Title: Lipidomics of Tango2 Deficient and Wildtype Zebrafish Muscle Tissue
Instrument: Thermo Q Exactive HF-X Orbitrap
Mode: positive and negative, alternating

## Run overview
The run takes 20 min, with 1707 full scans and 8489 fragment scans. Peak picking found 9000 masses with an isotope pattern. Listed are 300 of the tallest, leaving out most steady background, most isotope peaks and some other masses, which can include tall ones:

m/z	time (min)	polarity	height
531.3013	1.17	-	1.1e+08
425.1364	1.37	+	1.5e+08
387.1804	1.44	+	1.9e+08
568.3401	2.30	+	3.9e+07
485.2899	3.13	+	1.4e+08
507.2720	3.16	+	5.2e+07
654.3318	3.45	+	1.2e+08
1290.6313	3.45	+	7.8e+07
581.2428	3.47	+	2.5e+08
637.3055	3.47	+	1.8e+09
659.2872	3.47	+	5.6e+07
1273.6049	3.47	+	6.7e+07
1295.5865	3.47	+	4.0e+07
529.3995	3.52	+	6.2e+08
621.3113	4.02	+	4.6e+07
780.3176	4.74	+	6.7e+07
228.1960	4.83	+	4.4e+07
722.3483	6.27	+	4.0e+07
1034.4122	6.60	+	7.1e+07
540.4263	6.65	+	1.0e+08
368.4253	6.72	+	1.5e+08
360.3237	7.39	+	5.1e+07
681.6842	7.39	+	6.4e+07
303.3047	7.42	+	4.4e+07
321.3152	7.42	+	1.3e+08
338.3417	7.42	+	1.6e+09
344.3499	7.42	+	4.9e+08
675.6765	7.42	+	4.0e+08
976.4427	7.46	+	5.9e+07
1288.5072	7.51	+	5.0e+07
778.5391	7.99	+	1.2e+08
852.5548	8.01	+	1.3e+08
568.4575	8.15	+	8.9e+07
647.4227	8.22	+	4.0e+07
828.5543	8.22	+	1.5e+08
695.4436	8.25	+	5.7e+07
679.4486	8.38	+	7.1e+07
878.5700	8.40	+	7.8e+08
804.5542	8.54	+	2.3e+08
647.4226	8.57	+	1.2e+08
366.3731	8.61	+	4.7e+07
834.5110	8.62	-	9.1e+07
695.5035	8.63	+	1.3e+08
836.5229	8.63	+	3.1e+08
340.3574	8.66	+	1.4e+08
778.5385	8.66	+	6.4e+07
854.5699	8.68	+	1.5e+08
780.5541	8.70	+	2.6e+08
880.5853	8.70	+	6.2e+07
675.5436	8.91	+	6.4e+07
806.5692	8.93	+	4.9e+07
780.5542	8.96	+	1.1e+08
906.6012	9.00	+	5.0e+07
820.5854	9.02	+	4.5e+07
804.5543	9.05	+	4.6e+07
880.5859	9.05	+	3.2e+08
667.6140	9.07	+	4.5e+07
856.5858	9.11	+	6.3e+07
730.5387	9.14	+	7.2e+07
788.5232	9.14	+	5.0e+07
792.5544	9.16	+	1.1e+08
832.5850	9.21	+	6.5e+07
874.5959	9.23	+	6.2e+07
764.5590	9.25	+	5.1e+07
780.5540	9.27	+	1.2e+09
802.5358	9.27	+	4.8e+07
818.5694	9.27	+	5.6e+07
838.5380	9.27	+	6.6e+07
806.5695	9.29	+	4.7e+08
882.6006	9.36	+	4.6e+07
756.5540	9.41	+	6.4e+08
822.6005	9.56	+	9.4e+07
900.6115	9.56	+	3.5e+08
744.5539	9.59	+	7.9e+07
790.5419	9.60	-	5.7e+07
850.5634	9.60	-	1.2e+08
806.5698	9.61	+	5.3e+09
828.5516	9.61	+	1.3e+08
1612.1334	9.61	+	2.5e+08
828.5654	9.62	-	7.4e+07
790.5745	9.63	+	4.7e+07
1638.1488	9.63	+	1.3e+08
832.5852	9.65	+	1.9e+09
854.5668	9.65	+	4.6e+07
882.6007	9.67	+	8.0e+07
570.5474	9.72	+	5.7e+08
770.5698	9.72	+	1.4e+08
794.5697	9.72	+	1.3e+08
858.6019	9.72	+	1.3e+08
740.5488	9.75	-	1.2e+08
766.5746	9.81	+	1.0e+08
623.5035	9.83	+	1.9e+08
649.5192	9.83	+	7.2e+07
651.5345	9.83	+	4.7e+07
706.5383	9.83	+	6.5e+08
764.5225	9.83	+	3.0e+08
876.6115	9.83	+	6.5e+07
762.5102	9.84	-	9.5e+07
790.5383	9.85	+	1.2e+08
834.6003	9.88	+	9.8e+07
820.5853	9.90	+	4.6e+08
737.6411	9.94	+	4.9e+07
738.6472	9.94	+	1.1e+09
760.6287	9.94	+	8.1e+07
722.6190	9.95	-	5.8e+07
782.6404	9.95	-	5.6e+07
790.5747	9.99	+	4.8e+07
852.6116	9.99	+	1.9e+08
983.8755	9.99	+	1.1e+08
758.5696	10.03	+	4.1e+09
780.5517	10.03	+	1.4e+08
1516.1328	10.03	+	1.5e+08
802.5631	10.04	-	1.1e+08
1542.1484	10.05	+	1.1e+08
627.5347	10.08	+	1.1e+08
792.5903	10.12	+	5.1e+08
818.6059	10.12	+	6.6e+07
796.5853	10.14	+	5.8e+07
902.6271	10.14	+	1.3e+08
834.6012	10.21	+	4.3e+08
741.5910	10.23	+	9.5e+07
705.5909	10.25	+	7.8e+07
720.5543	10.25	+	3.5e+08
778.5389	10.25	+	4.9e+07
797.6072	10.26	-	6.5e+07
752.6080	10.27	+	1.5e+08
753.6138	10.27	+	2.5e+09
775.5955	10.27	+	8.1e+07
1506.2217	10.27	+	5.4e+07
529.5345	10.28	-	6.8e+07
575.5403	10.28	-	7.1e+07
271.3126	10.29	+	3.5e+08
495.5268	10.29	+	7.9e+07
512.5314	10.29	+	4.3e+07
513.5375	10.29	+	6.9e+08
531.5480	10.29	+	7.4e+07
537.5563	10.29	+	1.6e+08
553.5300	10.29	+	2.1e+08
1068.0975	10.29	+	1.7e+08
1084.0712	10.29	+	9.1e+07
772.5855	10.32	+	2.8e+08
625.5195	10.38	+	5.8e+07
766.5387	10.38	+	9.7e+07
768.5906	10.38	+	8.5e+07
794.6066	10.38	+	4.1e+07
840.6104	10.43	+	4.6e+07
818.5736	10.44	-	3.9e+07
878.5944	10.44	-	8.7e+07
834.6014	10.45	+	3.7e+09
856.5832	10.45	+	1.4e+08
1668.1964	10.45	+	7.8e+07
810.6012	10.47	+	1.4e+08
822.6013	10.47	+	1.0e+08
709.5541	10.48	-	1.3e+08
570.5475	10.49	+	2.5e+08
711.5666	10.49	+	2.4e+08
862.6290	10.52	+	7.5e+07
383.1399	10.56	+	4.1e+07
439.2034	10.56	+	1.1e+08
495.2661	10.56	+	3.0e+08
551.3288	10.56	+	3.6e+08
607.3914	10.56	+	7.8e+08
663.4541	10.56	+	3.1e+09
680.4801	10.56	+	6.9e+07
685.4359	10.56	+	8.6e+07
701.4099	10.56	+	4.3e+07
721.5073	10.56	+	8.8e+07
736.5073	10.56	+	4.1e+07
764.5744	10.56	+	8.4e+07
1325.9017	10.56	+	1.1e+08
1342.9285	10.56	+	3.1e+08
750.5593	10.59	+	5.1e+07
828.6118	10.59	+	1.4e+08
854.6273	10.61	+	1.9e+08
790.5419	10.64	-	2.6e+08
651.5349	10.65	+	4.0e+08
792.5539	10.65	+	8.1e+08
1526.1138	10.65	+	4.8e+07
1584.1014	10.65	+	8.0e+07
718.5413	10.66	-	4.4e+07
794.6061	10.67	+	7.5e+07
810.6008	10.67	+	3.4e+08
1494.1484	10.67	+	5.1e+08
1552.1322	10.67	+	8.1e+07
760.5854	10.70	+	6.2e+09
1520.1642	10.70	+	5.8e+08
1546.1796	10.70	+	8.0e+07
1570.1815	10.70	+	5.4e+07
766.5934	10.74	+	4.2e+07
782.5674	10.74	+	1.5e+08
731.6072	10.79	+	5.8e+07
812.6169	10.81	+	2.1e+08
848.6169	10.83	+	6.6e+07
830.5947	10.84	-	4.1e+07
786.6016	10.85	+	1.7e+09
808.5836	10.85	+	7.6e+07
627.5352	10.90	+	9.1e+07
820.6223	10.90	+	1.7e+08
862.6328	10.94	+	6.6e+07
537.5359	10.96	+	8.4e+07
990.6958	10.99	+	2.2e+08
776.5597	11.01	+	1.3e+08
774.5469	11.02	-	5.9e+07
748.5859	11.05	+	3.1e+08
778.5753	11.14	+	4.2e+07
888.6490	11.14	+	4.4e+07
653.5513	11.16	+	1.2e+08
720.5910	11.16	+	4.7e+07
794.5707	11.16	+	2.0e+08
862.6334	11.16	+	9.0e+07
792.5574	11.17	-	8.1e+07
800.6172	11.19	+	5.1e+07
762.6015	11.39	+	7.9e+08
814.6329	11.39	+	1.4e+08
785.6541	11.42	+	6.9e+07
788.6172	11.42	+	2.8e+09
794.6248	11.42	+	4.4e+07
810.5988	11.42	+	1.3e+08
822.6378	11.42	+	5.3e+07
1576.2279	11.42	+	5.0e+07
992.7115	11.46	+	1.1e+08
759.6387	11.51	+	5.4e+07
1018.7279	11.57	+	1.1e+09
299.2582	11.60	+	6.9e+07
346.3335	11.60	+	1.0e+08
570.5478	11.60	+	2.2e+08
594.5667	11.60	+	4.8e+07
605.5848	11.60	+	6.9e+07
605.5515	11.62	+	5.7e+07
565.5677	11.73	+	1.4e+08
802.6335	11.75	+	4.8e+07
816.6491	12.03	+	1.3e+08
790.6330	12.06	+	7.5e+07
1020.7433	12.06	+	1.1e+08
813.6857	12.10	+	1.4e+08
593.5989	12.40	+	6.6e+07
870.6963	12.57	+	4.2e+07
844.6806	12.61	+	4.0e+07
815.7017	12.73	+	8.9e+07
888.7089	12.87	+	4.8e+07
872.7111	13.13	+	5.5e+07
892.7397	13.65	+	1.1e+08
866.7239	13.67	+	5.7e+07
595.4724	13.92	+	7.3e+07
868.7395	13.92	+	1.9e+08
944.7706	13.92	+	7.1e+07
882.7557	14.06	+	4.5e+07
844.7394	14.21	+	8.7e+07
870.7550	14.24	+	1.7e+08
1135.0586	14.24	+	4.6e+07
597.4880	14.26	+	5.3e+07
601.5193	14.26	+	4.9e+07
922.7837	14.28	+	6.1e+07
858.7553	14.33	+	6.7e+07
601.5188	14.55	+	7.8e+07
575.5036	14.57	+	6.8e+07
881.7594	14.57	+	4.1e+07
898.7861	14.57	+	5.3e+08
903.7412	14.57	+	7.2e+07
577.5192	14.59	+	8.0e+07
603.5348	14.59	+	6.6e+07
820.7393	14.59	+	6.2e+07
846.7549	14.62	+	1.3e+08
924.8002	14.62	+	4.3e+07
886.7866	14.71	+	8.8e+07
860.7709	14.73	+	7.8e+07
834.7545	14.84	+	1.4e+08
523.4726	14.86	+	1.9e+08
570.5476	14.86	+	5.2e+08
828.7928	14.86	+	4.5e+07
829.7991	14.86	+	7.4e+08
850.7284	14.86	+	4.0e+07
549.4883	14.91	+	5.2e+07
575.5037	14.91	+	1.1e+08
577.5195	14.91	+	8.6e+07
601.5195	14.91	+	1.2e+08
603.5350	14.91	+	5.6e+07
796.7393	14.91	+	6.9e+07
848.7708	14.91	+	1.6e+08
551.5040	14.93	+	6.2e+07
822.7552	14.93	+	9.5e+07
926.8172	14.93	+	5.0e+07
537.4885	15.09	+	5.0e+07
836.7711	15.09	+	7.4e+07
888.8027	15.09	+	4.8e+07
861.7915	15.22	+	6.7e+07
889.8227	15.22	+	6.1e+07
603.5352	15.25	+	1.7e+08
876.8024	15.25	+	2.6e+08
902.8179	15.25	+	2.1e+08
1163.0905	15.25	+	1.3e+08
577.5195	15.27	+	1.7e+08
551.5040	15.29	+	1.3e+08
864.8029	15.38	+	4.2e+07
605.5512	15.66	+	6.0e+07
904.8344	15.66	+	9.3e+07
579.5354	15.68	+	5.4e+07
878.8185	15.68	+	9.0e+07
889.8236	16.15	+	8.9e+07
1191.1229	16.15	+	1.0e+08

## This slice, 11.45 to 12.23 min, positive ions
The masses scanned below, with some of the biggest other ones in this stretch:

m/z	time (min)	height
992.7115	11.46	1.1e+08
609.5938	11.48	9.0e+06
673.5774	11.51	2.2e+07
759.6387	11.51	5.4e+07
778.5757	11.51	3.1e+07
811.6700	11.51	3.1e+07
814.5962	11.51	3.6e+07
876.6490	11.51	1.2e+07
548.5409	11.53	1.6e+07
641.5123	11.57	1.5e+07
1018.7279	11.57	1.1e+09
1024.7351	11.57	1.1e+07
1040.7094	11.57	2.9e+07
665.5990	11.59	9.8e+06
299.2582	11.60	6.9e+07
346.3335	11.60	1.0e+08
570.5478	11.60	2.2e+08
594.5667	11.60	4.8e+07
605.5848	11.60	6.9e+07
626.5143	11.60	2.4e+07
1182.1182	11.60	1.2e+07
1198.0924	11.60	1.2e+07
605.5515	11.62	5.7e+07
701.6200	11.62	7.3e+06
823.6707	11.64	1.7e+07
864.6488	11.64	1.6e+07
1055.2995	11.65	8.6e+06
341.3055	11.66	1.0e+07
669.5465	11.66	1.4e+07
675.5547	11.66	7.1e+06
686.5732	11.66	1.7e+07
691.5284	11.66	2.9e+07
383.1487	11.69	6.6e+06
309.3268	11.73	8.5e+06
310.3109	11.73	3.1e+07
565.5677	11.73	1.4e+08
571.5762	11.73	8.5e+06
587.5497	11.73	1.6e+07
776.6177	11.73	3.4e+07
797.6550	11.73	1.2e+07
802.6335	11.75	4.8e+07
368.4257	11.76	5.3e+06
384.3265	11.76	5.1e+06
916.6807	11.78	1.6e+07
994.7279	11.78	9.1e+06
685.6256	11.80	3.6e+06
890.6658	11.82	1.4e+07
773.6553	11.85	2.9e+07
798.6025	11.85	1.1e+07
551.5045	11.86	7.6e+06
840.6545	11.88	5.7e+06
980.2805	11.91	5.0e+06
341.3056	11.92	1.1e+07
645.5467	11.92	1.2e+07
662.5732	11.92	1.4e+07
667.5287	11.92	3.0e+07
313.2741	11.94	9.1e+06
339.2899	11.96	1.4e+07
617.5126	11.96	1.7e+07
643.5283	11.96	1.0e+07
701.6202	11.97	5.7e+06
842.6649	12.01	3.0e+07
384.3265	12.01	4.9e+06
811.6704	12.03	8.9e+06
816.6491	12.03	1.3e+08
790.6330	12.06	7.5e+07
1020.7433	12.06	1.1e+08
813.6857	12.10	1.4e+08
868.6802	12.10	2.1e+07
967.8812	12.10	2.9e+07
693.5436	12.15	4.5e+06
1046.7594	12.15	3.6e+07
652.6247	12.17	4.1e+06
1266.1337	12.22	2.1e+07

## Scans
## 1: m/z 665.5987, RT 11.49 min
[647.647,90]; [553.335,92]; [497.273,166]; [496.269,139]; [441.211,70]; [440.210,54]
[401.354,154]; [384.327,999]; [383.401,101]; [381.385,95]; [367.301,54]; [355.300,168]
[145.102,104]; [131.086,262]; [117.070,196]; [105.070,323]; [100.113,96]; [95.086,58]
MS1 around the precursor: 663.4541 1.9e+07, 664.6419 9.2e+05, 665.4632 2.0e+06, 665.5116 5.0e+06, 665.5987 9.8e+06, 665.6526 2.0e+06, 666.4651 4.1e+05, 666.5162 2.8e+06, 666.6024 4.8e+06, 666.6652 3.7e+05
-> Tentative composition C44H77N2O2+. Estimated probability 0.53.
Possible structures for C44H76N2O2 [M+H]+ (probability):
CCCCCCCCC=CCCCCCCCC(=O)NCc1cccc(CNC(=O)CCCCCCCC=CCCCCCCCC)c1 8%
CCCCCCCCC=CCCCCCCCC(=O)NCc1ccc(CNC(=O)CCCCCCCC=CCCCCCCCC)cc1 5%
other 87%
Fragment ions:
95.086 C7H11+
100.113 C6H14N+
105.070 C8H9+
117.070 C9H9+
131.086 C10H11+
145.102 C11H13+
355.300 C25H39O+
367.301 C26H39O+
381.385 C24H49N2O+
383.401 C24H51N2O+
384.327 C26H42NO+
401.354 C26H45N2O+

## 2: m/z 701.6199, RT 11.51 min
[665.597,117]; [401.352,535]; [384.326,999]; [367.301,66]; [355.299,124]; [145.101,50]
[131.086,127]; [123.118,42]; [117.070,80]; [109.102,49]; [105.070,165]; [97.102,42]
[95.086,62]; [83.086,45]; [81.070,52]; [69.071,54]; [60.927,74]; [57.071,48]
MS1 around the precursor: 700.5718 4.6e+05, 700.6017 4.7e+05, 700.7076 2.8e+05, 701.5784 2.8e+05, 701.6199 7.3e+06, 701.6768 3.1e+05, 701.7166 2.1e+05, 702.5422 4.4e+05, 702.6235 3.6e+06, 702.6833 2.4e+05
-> Tentative composition C44H81N2O4+. Estimated probability 0.67.
Possible structures for C44H80N2O4 [M+H]+ (probability):
CCCCCCC(O)CCCCCCCCCCC(=O)NCc1cccc(CNC(=O)CCCCCCCCCCC(O)CCCCCC)c1 32%
other 68%
Fragment ions:
57.071 C4H9+
69.071 C5H9+
81.070 C6H9+
83.086 C6H11+
95.086 C7H11+
97.102 C7H13+
105.070 C8H9+
109.102 C8H13+
117.070 C9H9+
123.118 C9H15+
131.086 C10H11+
145.101 C11H13+
367.301 C26H39O+
384.326 C26H42NO+

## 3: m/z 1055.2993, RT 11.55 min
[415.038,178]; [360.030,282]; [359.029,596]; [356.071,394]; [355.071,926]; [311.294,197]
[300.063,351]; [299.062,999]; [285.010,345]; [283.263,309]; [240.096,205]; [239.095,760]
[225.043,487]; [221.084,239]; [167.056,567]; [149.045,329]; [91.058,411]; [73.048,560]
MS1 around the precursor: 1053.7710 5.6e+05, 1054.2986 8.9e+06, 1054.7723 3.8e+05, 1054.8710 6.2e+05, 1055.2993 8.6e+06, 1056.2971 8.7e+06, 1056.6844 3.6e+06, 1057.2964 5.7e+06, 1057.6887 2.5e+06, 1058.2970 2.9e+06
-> No formula scored well. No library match.

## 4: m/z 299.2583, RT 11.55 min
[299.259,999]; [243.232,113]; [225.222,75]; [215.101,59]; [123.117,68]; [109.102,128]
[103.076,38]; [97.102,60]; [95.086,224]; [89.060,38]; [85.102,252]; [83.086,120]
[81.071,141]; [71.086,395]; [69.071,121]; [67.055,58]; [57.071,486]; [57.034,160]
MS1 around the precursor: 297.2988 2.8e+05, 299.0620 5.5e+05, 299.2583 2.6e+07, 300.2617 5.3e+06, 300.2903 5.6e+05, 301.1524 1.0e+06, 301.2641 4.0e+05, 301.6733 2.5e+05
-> The ion is C18H35O3+. Estimated probability 1.00. Likely class: Glycerolipids.
Fragment ions:
57.034 C3H5O+
57.071 C4H9+
67.055 C5H7+
69.071 C5H9+
71.086 C5H11+
81.071 C6H9+
83.086 C6H11+
85.102 C6H13+
95.086 C7H11+
97.102 C7H13+
103.076 C5H11O2+
109.102 C8H13+
123.117 C9H15+
225.222 C15H29O+ (loss of C3H6O2)
243.232 C15H31O2+ (loss of C3H4O)
299.259 C18H35O3+ (precursor)

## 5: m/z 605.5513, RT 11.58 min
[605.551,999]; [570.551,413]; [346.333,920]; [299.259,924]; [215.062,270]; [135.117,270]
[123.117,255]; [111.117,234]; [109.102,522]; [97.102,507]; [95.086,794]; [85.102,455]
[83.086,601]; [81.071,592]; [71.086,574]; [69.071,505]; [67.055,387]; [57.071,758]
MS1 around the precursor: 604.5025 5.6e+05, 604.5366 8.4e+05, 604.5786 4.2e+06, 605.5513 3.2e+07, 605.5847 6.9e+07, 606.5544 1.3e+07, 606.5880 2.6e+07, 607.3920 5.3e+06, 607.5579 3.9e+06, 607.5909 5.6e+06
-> Likely formula C39H74O5 ([M+H-H2O]+, ion C39H73O4+). Estimated probability 0.92.
Fragment ions:
57.071 C4H9+
67.055 C5H7+
69.071 C5H9+
71.086 C5H11+
81.071 C6H9+
83.086 C6H11+
85.102 C6H13+
95.086 C7H11+
97.102 C7H13+
109.102 C8H13+
111.117 C8H15+
123.117 C9H15+
135.117 C10H15+
299.259 C18H35O3+
605.551 C39H73O4+ (precursor)

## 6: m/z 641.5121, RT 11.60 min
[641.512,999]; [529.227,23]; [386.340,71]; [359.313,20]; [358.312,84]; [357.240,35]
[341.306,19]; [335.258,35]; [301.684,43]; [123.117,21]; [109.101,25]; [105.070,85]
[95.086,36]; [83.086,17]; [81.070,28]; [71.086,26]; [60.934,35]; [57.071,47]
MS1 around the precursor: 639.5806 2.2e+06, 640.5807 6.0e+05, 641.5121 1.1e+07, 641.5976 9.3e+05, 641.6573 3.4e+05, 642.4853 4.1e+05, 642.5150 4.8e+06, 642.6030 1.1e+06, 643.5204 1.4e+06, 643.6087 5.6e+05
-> Tentative composition C39H70NaO5+. This scan alone may not settle the call. Estimated probability 0.72.
Fragment ions:
57.071 C4H9+
71.086 C5H11+
81.070 C6H9+
83.086 C6H11+
95.086 C7H11+
105.070 C8H9+
109.101 C8H13+
123.117 C9H15+
335.258 C19H36NaO3+
341.306 C21H41O3+
357.240 C21H34NaO3+
641.512 C39H70NaO5+ (precursor)

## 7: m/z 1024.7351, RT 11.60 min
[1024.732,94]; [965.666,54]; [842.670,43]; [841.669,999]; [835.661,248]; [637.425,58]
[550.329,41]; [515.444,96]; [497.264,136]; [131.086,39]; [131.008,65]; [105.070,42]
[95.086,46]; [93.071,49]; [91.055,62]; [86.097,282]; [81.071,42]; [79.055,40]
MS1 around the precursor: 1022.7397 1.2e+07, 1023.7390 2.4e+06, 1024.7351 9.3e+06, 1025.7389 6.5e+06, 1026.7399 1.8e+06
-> Small ions: 91.055 C7H7+, 86.097 C5H12N+. No formula scored well. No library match.

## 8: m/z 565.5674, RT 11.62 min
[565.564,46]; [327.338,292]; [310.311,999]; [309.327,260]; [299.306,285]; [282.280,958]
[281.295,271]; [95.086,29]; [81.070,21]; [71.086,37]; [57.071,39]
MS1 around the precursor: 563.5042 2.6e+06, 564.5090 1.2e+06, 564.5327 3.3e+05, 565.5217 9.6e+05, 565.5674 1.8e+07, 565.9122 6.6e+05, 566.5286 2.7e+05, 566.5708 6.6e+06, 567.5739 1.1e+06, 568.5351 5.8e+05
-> [M+H]+ of C36H72N2O2; probably N-[2-(hexadecanoylamino)ethyl]octadecanamide, CCCCCCCCCCCCCCCCCC(=O)NCCNC(=O)CCCCCCCCCCCCCCC or a near isomer. Estimated probability 0.73. Likely class: Fatty Acyls.
Fragment ions:
281.295 C18H37N2+
282.280 C18H36NO+
299.306 C18H39N2O+
309.327 C20H41N2+
310.311 C20H40NO+
327.338 C20H43N2O+
565.564 C36H73N2O2+ (precursor)

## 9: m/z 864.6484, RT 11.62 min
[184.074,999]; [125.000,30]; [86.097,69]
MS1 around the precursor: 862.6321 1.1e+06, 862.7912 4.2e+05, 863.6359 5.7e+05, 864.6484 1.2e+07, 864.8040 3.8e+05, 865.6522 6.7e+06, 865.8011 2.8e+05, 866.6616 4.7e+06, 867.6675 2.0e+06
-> Likely formula C50H90NO8P ([M+H]+, ion C50H91NO8P+). Estimated probability 1.00.
Fragment ions:
86.097 C5H12N+
184.074 C5H15NO4P+

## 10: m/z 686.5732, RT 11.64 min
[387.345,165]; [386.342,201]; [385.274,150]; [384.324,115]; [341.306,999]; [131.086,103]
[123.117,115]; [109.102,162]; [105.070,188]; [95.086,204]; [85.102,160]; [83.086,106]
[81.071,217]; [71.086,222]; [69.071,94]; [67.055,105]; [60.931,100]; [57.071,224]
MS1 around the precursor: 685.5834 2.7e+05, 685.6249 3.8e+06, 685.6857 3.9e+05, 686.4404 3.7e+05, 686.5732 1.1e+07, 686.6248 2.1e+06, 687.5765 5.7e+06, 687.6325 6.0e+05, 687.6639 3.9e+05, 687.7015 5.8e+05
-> The ion is C43H76NO5+. Estimated probability 1.00.
Fragment ions:
57.071 C4H9+
67.055 C5H7+
69.071 C5H9+
71.086 C5H11+
81.071 C6H9+
83.086 C6H11+
85.102 C6H13+
95.086 C7H11+
105.070 C8H9+
109.102 C8H13+
123.117 C9H15+
131.086 C10H11+
341.306 C21H41O3+
385.274 C25H37O3+
386.342 C26H44NO+

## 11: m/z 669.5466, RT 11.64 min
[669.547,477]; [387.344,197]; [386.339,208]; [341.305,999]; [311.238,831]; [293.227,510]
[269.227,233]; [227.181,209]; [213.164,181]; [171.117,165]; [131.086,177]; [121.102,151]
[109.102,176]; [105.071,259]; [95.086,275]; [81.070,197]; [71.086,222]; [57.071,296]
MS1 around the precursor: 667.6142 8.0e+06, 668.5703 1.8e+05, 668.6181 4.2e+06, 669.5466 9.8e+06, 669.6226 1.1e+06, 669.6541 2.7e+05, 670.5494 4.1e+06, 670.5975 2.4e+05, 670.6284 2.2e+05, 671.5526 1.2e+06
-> Comes out with scan 10, and together they fit one molecule, C43H72O5, as [M+NH4]+ there and [M+H]+ here. C43H72O5, [M+H]+: DG 18:0_22:6 or an isomer (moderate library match). Chain lengths come from the fragments; sn-positions and double-bond positions are open.
Fragment ions:
95.086 C7H11+
109.102 C8H13+
121.102 C9H13+
131.086 C10H11+
171.117 C13H15+
213.164 C16H21+
227.181 C17H23+
269.227 C20H29+
293.227 C22H29+
311.238 C22H31O+
341.305 C21H41O3+
669.547 C43H73O5+ (precursor)

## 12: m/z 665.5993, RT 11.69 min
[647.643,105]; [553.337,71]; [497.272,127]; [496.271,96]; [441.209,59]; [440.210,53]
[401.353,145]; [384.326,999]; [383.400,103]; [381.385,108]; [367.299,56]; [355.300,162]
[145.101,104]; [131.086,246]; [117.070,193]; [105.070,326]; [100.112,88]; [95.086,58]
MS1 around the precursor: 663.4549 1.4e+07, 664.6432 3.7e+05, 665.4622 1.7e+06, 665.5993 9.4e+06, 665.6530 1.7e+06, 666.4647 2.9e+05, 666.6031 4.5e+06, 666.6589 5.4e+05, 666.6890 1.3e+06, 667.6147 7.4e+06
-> Tentative composition C44H77N2O2+. Estimated probability 0.53.
Possible structures for C44H76N2O2 [M+H]+ (probability):
CCCCCCCCC=CCCCCCCCC(=O)NCc1cccc(CNC(=O)CCCCCCCC=CCCCCCCCC)c1 8%
CCCCCCCCC=CCCCCCCCC(=O)NCc1ccc(CNC(=O)CCCCCCCC=CCCCCCCCC)cc1 5%
other 87%
Fragment ions:
95.086 C7H11+
100.112 C6H14N+
105.070 C8H9+
117.070 C9H9+
131.086 C10H11+
145.101 C11H13+
355.300 C25H39O+
381.385 C24H49N2O+
383.400 C24H51N2O+
384.326 C26H42NO+
401.353 C26H45N2O+

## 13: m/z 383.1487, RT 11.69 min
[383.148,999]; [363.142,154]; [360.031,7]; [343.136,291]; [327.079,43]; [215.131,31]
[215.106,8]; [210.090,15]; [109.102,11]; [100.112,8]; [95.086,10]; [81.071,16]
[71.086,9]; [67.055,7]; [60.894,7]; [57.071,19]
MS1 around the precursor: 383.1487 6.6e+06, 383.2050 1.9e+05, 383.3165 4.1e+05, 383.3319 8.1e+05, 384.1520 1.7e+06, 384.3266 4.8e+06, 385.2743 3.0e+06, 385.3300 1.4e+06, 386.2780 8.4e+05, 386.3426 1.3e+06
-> Small ions: 81.071 C6H9+, 57.071 C4H9+. No formula scored well. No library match.

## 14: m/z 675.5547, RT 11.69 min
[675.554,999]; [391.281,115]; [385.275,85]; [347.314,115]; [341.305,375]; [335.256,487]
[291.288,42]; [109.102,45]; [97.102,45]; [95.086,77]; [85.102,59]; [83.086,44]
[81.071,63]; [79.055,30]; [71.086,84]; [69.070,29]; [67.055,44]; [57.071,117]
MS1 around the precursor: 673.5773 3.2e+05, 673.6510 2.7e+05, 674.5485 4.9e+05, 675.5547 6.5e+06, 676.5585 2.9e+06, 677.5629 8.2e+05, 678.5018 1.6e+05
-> Small ions: 109.102 C8H13+, 97.102 C7H13+, 95.086 C7H11+, 85.102 C6H13+, 83.086 C6H11+, 81.071 C6H9+, 79.055 C6H7+, 71.086 C5H11+, 69.070 C5H9+, 67.055 C5H7+, 57.071 C4H9+. No formula scored well. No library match.

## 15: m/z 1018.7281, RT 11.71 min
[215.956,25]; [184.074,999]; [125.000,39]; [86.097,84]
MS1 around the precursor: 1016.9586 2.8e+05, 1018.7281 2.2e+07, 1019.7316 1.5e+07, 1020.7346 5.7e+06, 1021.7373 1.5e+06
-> A weak lead: PC 54:12, C62H100NO8P, [M+H]+. Estimated probability 0.56.
Fragment ions:
86.097 C5H12N+
184.074 C5H15NO4P+

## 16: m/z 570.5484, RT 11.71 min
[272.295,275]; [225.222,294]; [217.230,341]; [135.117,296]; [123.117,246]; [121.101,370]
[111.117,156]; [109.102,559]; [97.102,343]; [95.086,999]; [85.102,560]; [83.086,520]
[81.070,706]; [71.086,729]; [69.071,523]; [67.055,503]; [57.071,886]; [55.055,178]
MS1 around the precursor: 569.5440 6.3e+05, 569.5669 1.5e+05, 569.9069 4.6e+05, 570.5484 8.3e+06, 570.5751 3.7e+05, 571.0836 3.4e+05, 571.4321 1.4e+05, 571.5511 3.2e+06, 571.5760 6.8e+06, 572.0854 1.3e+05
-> Small ions: 135.117 C10H15+, 121.101 C9H13+, 111.117 C8H15+, 109.102 C8H13+, 97.102 C7H13+, 95.086 C7H11+, 85.102 C6H13+, 83.086 C6H11+, 81.070 C6H9+, 71.086 C5H11+, 69.071 C5H9+, 67.055 C5H7+, 57.071 C4H9+, 55.055 C4H7+. Formula candidates: C35H72NO4+ 0.49. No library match.

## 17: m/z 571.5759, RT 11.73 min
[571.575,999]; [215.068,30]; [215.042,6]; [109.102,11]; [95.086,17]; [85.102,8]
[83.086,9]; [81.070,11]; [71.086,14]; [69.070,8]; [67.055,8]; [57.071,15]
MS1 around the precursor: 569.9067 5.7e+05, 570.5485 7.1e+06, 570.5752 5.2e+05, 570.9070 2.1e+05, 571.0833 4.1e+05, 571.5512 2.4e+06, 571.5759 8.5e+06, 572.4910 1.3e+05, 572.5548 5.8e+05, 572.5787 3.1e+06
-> Small ions: 109.102 C8H13+, 95.086 C7H11+, 85.102 C6H13+, 83.086 C6H11+, 81.070 C6H9+, 71.086 C5H11+, 69.070 C5H9+, 67.055 C5H7+, 57.071 C4H9+. No formula scored well. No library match.

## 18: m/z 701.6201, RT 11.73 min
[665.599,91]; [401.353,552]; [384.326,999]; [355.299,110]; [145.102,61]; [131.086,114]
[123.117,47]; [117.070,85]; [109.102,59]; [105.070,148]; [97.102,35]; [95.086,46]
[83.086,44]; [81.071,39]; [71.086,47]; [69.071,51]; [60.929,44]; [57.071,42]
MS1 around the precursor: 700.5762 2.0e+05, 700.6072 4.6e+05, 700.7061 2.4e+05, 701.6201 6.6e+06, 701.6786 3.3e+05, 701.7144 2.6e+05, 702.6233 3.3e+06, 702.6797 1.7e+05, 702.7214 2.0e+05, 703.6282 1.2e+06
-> Tentative composition C44H81N2O4+. Estimated probability 0.67.
Possible structures for C44H80N2O4 [M+H]+ (probability):
CCCCCCC(O)CCCCCCCCCCC(=O)NCc1cccc(CNC(=O)CCCCCCCCCCC(O)CCCCCC)c1 32%
other 68%
Fragment ions:
57.071 C4H9+
69.071 C5H9+
71.086 C5H11+
83.086 C6H11+
95.086 C7H11+
105.070 C8H9+
109.102 C8H13+
117.070 C9H9+
123.117 C9H15+
131.086 C10H11+
145.102 C11H13+
384.326 C26H42NO+
401.353 C26H45N2O+
665.599 C44H77N2O2+ (loss of 2 H2O)

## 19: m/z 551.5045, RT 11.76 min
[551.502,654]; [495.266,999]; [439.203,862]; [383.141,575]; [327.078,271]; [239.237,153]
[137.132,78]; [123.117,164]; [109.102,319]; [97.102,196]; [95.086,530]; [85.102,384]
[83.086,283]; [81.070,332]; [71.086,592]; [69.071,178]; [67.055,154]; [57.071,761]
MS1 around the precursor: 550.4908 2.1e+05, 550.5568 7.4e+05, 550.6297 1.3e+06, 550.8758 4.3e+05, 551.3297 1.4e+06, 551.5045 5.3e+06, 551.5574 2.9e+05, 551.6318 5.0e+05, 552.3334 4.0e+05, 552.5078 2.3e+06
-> Small ions: 137.132 C10H17+, 123.117 C9H15+, 109.102 C8H13+, 97.102 C7H13+, 95.086 C7H11+, 85.102 C6H13+, 83.086 C6H11+, 81.070 C6H9+, 71.086 C5H11+, 69.071 C5H9+, 67.055 C5H7+, 57.071 C4H9+. No formula scored well. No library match.

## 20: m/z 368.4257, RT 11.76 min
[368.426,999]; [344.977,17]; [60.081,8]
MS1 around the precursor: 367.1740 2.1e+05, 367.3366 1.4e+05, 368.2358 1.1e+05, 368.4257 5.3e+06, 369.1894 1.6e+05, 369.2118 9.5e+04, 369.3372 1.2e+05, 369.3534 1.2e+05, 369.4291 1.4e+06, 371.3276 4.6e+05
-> Tentative composition C25H54N+.

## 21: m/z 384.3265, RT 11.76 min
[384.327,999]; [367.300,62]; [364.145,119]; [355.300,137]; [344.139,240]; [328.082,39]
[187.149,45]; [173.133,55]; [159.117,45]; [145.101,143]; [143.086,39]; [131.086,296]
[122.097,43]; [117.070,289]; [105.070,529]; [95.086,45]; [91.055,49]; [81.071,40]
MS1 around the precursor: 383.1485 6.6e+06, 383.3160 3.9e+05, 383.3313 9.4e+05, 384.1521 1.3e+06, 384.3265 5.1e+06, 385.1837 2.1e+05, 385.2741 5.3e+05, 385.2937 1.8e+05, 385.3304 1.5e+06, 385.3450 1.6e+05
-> Tentative composition C26H42NO+. Estimated probability 0.76.
Fragment ions:
81.071 C6H9+
91.055 C7H7+
95.086 C7H11+
105.070 C8H9+
117.070 C9H9+
122.097 C8H12N+
131.086 C10H11+
143.086 C11H11+
145.101 C11H13+
159.117 C12H15+
173.133 C13H17+
187.149 C14H19+
355.300 C25H39O+ (loss of CH3N)
384.327 C26H42NO+ (precursor)

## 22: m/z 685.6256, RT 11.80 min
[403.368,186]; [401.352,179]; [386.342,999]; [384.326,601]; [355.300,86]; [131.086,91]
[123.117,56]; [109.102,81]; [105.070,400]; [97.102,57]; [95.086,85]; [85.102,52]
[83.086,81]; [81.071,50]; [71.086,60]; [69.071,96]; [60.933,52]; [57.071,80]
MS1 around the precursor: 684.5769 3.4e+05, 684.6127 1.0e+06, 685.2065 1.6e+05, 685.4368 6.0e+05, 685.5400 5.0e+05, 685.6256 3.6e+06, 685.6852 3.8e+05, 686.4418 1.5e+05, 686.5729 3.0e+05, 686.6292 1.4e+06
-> Tentative composition C44H81N2O3+. Estimated probability 0.67.
Fragment ions:
57.071 C4H9+
69.071 C5H9+
71.086 C5H11+
81.071 C6H9+
83.086 C6H11+
85.102 C6H13+
95.086 C7H11+
97.102 C7H13+
105.070 C8H9+
109.102 C8H13+
123.117 C9H15+
131.086 C10H11+
355.300 C25H39O+
386.342 C26H44NO+

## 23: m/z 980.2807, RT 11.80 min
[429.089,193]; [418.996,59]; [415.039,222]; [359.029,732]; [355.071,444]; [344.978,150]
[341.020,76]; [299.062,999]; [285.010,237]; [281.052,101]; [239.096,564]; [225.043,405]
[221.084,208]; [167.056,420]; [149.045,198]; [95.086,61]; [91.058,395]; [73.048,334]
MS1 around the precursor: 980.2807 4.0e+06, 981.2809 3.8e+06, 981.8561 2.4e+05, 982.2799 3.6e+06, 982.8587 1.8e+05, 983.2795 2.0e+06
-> Small ions: 149.045 C5H9O5+, 95.086 C7H11+. No formula scored well. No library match.

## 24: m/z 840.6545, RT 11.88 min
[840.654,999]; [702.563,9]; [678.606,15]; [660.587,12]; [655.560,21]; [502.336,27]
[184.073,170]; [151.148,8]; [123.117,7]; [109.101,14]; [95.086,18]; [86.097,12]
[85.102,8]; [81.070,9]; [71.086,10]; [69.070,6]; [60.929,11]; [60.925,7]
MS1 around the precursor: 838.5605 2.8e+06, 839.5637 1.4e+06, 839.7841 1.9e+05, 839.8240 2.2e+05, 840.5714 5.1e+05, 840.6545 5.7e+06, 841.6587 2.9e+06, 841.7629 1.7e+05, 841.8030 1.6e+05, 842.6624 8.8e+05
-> Small ions: 109.101 C8H13+, 95.086 C7H11+, 86.097 C5H12N+, 81.070 C6H9+, 71.086 C5H11+. No formula scored well. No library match.

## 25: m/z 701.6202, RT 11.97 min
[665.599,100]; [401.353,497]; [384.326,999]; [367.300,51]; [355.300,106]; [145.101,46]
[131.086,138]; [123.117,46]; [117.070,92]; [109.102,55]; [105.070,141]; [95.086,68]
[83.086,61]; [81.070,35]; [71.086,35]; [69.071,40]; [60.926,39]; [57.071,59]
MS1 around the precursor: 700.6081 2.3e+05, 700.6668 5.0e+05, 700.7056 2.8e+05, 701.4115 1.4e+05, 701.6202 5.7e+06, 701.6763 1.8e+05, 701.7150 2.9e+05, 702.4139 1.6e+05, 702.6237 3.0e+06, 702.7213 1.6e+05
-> Tentative composition C44H81N2O4+. Estimated probability 0.67.
Possible structures for C44H80N2O4 [M+H]+ (probability):
CCCCCCC(O)CCCCCCCCCCC(=O)NCc1cccc(CNC(=O)CCCCCCCCCCC(O)CCCCCC)c1 32%
other 68%
Fragment ions:
57.071 C4H9+
69.071 C5H9+
83.086 C6H11+
95.086 C7H11+
105.070 C8H9+
109.102 C8H13+
117.070 C9H9+
123.117 C9H15+
131.086 C10H11+
145.101 C11H13+
355.300 C25H39O+
367.300 C26H39O+
384.326 C26H42NO+
401.353 C26H45N2O+
665.599 C44H77N2O2+ (loss of 2 H2O)

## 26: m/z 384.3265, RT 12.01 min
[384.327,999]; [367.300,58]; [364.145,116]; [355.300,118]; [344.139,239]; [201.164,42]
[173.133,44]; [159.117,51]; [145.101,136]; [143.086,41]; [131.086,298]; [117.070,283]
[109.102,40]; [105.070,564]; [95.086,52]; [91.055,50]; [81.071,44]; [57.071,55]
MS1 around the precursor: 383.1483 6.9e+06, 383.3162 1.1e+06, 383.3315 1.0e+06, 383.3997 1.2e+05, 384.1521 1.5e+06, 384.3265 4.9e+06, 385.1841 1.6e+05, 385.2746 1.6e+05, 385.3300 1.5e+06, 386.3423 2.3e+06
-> Tentative composition C26H42NO+. Estimated probability 0.76.
Fragment ions:
57.071 C4H9+
81.071 C6H9+
91.055 C7H7+
95.086 C7H11+
105.070 C8H9+
109.102 C8H13+
117.070 C9H9+
131.086 C10H11+
143.086 C11H11+
145.101 C11H13+
159.117 C12H15+
173.133 C13H17+
201.164 C15H21+
384.327 C26H42NO+ (precursor)

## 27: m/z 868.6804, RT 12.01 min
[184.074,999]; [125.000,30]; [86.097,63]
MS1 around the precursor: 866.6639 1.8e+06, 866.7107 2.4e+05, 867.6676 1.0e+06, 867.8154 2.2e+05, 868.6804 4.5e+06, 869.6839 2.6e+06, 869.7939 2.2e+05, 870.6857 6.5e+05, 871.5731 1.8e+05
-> Likely formula C50H94NO8P ([M+H]+, ion C50H95NO8P+). Estimated probability 0.83.
Fragment ions:
86.097 C5H12N+
184.074 C5H15NO4P+

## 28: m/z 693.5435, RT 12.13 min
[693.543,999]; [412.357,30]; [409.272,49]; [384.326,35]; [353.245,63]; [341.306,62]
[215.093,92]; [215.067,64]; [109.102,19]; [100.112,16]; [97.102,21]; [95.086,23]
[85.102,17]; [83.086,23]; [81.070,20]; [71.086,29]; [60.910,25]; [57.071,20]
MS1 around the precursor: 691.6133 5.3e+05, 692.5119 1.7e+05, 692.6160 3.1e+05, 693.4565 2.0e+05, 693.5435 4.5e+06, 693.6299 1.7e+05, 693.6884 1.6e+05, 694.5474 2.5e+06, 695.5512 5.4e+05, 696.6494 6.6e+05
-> Small ions: 109.102 C8H13+, 100.112 C6H14N+, 97.102 C7H13+, 95.086 C7H11+, 85.102 C6H13+, 83.086 C6H11+, 81.070 C6H9+, 71.086 C5H11+, 57.071 C4H9+. No formula scored well. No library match.

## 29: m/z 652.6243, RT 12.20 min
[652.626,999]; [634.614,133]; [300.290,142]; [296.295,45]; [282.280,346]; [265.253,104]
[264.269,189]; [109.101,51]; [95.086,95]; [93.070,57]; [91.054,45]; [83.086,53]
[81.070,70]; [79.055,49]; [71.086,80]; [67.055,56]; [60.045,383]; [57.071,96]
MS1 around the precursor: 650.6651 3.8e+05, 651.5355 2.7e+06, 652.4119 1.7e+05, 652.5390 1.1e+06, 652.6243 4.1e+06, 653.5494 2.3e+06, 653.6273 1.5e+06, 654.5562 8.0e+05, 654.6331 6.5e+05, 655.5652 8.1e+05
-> Likely formula C41H81NO4 ([M+H]+, ion C41H82NO4+). Estimated probability 0.76.
Fragment ions:
57.071 C4H9+
60.045 C2H6NO+
67.055 C5H7+
71.086 C5H11+
79.055 C6H7+
81.070 C6H9+
83.086 C6H11+
91.054 C7H7+
93.070 C7H9+
95.086 C7H11+
109.101 C8H13+
264.269 C18H34N+
265.253 C18H33O+
282.280 C18H36NO+
300.290 C18H38NO2+
634.614 C41H80NO3+ (loss of H2O)
652.626 C41H82NO4+ (precursor)

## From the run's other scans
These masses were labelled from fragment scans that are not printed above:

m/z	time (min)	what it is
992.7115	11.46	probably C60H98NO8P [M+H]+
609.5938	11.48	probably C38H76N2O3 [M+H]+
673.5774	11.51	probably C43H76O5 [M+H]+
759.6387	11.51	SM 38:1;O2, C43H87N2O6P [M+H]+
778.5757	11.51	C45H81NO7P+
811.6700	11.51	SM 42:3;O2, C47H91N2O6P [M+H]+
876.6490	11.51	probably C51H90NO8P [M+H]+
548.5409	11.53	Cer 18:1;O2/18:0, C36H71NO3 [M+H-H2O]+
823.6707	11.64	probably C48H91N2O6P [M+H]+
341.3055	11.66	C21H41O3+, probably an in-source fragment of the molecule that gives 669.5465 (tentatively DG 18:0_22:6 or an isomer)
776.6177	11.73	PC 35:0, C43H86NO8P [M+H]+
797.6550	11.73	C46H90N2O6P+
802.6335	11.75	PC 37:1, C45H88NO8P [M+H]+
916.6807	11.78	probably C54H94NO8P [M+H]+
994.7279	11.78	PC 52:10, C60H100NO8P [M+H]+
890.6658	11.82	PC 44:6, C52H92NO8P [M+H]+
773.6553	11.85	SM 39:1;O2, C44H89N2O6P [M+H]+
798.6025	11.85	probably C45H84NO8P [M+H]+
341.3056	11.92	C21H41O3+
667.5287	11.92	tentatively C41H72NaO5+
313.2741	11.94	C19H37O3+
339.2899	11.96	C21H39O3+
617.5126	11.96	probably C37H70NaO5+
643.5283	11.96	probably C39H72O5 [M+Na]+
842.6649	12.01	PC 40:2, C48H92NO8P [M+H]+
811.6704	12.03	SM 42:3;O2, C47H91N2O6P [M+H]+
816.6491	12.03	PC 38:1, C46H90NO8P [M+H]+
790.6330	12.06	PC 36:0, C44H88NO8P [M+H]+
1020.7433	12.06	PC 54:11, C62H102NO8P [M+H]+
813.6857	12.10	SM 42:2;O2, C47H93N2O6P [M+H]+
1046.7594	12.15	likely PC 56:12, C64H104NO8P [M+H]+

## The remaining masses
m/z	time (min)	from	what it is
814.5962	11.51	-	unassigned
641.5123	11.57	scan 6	tentatively C39H70NaO5+
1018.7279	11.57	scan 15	tentatively PC 54:12, C62H100NO8P [M+H]+
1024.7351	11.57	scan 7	unassigned
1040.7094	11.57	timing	probably [M+Na]+ of the molecule that gives 1018.7279 (tentatively PC 54:12)
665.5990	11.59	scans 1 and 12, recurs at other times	tentatively C44H77N2O2+ (perhaps background, or a peak's tail)
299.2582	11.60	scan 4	C18H35O3+
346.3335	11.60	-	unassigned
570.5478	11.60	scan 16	unassigned
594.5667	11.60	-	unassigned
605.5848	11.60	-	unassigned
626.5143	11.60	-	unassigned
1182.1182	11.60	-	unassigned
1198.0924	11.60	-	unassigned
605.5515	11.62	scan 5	probably C39H74O5 [M+H-H2O]+
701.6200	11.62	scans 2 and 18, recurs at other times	tentatively C44H81N2O4+ (perhaps background, or a peak's tail)
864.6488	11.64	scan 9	probably C50H90NO8P [M+H]+
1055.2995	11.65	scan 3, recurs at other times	unassigned (perhaps background, or a peak's tail)
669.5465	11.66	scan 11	tentatively DG 18:0_22:6 or an isomer, C43H72O5 [M+H]+
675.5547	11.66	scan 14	unassigned
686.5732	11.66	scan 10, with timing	probably [M+NH4]+ of the molecule that gives 669.5465 (tentatively DG 18:0_22:6 or an isomer)
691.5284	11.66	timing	probably [M+Na]+ of the molecule that gives 669.5465 (tentatively DG 18:0_22:6 or an isomer)
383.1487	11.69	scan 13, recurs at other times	unassigned (perhaps background, or a peak's tail)
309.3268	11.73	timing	probably an in-source fragment of the molecule that gives 565.5677 (likely N-[2-(hexadecanoylamino)ethyl]octadecanamide or an isomer), usually a lab contaminant
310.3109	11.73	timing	probably an in-source fragment of the molecule that gives 565.5677 (likely N-[2-(hexadecanoylamino)ethyl]octadecanamide or an isomer), usually a lab contaminant
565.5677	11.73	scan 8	likely N-[2-(hexadecanoylamino)ethyl]octadecanamide or an isomer, C36H72N2O2 [M+H]+, usually a lab contaminant
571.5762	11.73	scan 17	unassigned
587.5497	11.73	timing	probably [M+Na]+ of the molecule that gives 565.5677 (likely N-[2-(hexadecanoylamino)ethyl]octadecanamide or an isomer), usually a lab contaminant
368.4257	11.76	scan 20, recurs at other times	tentatively C25H54N+ (perhaps background, or a peak's tail)
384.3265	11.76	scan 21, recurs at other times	tentatively C26H42NO+ (perhaps background, or a peak's tail)
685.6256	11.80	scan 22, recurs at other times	tentatively C44H81N2O3+ (perhaps background, or a peak's tail)
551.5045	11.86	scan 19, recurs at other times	unassigned (perhaps background, or a peak's tail)
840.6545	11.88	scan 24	unassigned
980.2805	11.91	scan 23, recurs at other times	unassigned (perhaps background, or a peak's tail)
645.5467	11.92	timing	probably [M+H]+ of the molecule that gives 667.5287 (tentatively C41H72O5)
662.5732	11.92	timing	probably [M+NH4]+ of the molecule that gives 667.5287 (tentatively C41H72O5)
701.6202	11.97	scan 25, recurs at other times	tentatively C44H81N2O4+ (perhaps background, or a peak's tail)
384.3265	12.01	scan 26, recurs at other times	tentatively C26H42NO+ (perhaps background, or a peak's tail)
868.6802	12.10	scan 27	probably C50H94NO8P [M+H]+
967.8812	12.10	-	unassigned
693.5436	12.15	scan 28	unassigned
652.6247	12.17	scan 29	probably C41H81NO4 [M+H]+
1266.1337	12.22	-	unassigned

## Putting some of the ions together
- At 11.57 min, 2 masses probably come from one molecule, tentatively PC 54:12 (C62H100NO8P): 1018.7279 [M+H]+ and 1040.7094 [M+Na]+.
- At 11.66 min, 4 masses probably come from one molecule, tentatively DG 18:0_22:6 or an isomer (C43H72O5): 669.5465 [M+H]+, 691.5284 [M+Na]+, 686.5732 [M+NH4]+ and 341.3055 fragment.
- At 11.73 min, 4 masses probably come from one molecule, likely N-[2-(hexadecanoylamino)ethyl]octadecanamide or an isomer (C36H72N2O2), usually a lab contaminant: 565.5677 [M+H]+, 587.5497 [M+Na]+, 309.3268 fragment and 310.3109 fragment.
- At 11.92 min, 3 masses probably come from one molecule, C41H72O5: 667.5287 [M+Na]+, 645.5467 [M+H]+ and 662.5732 [M+NH4]+.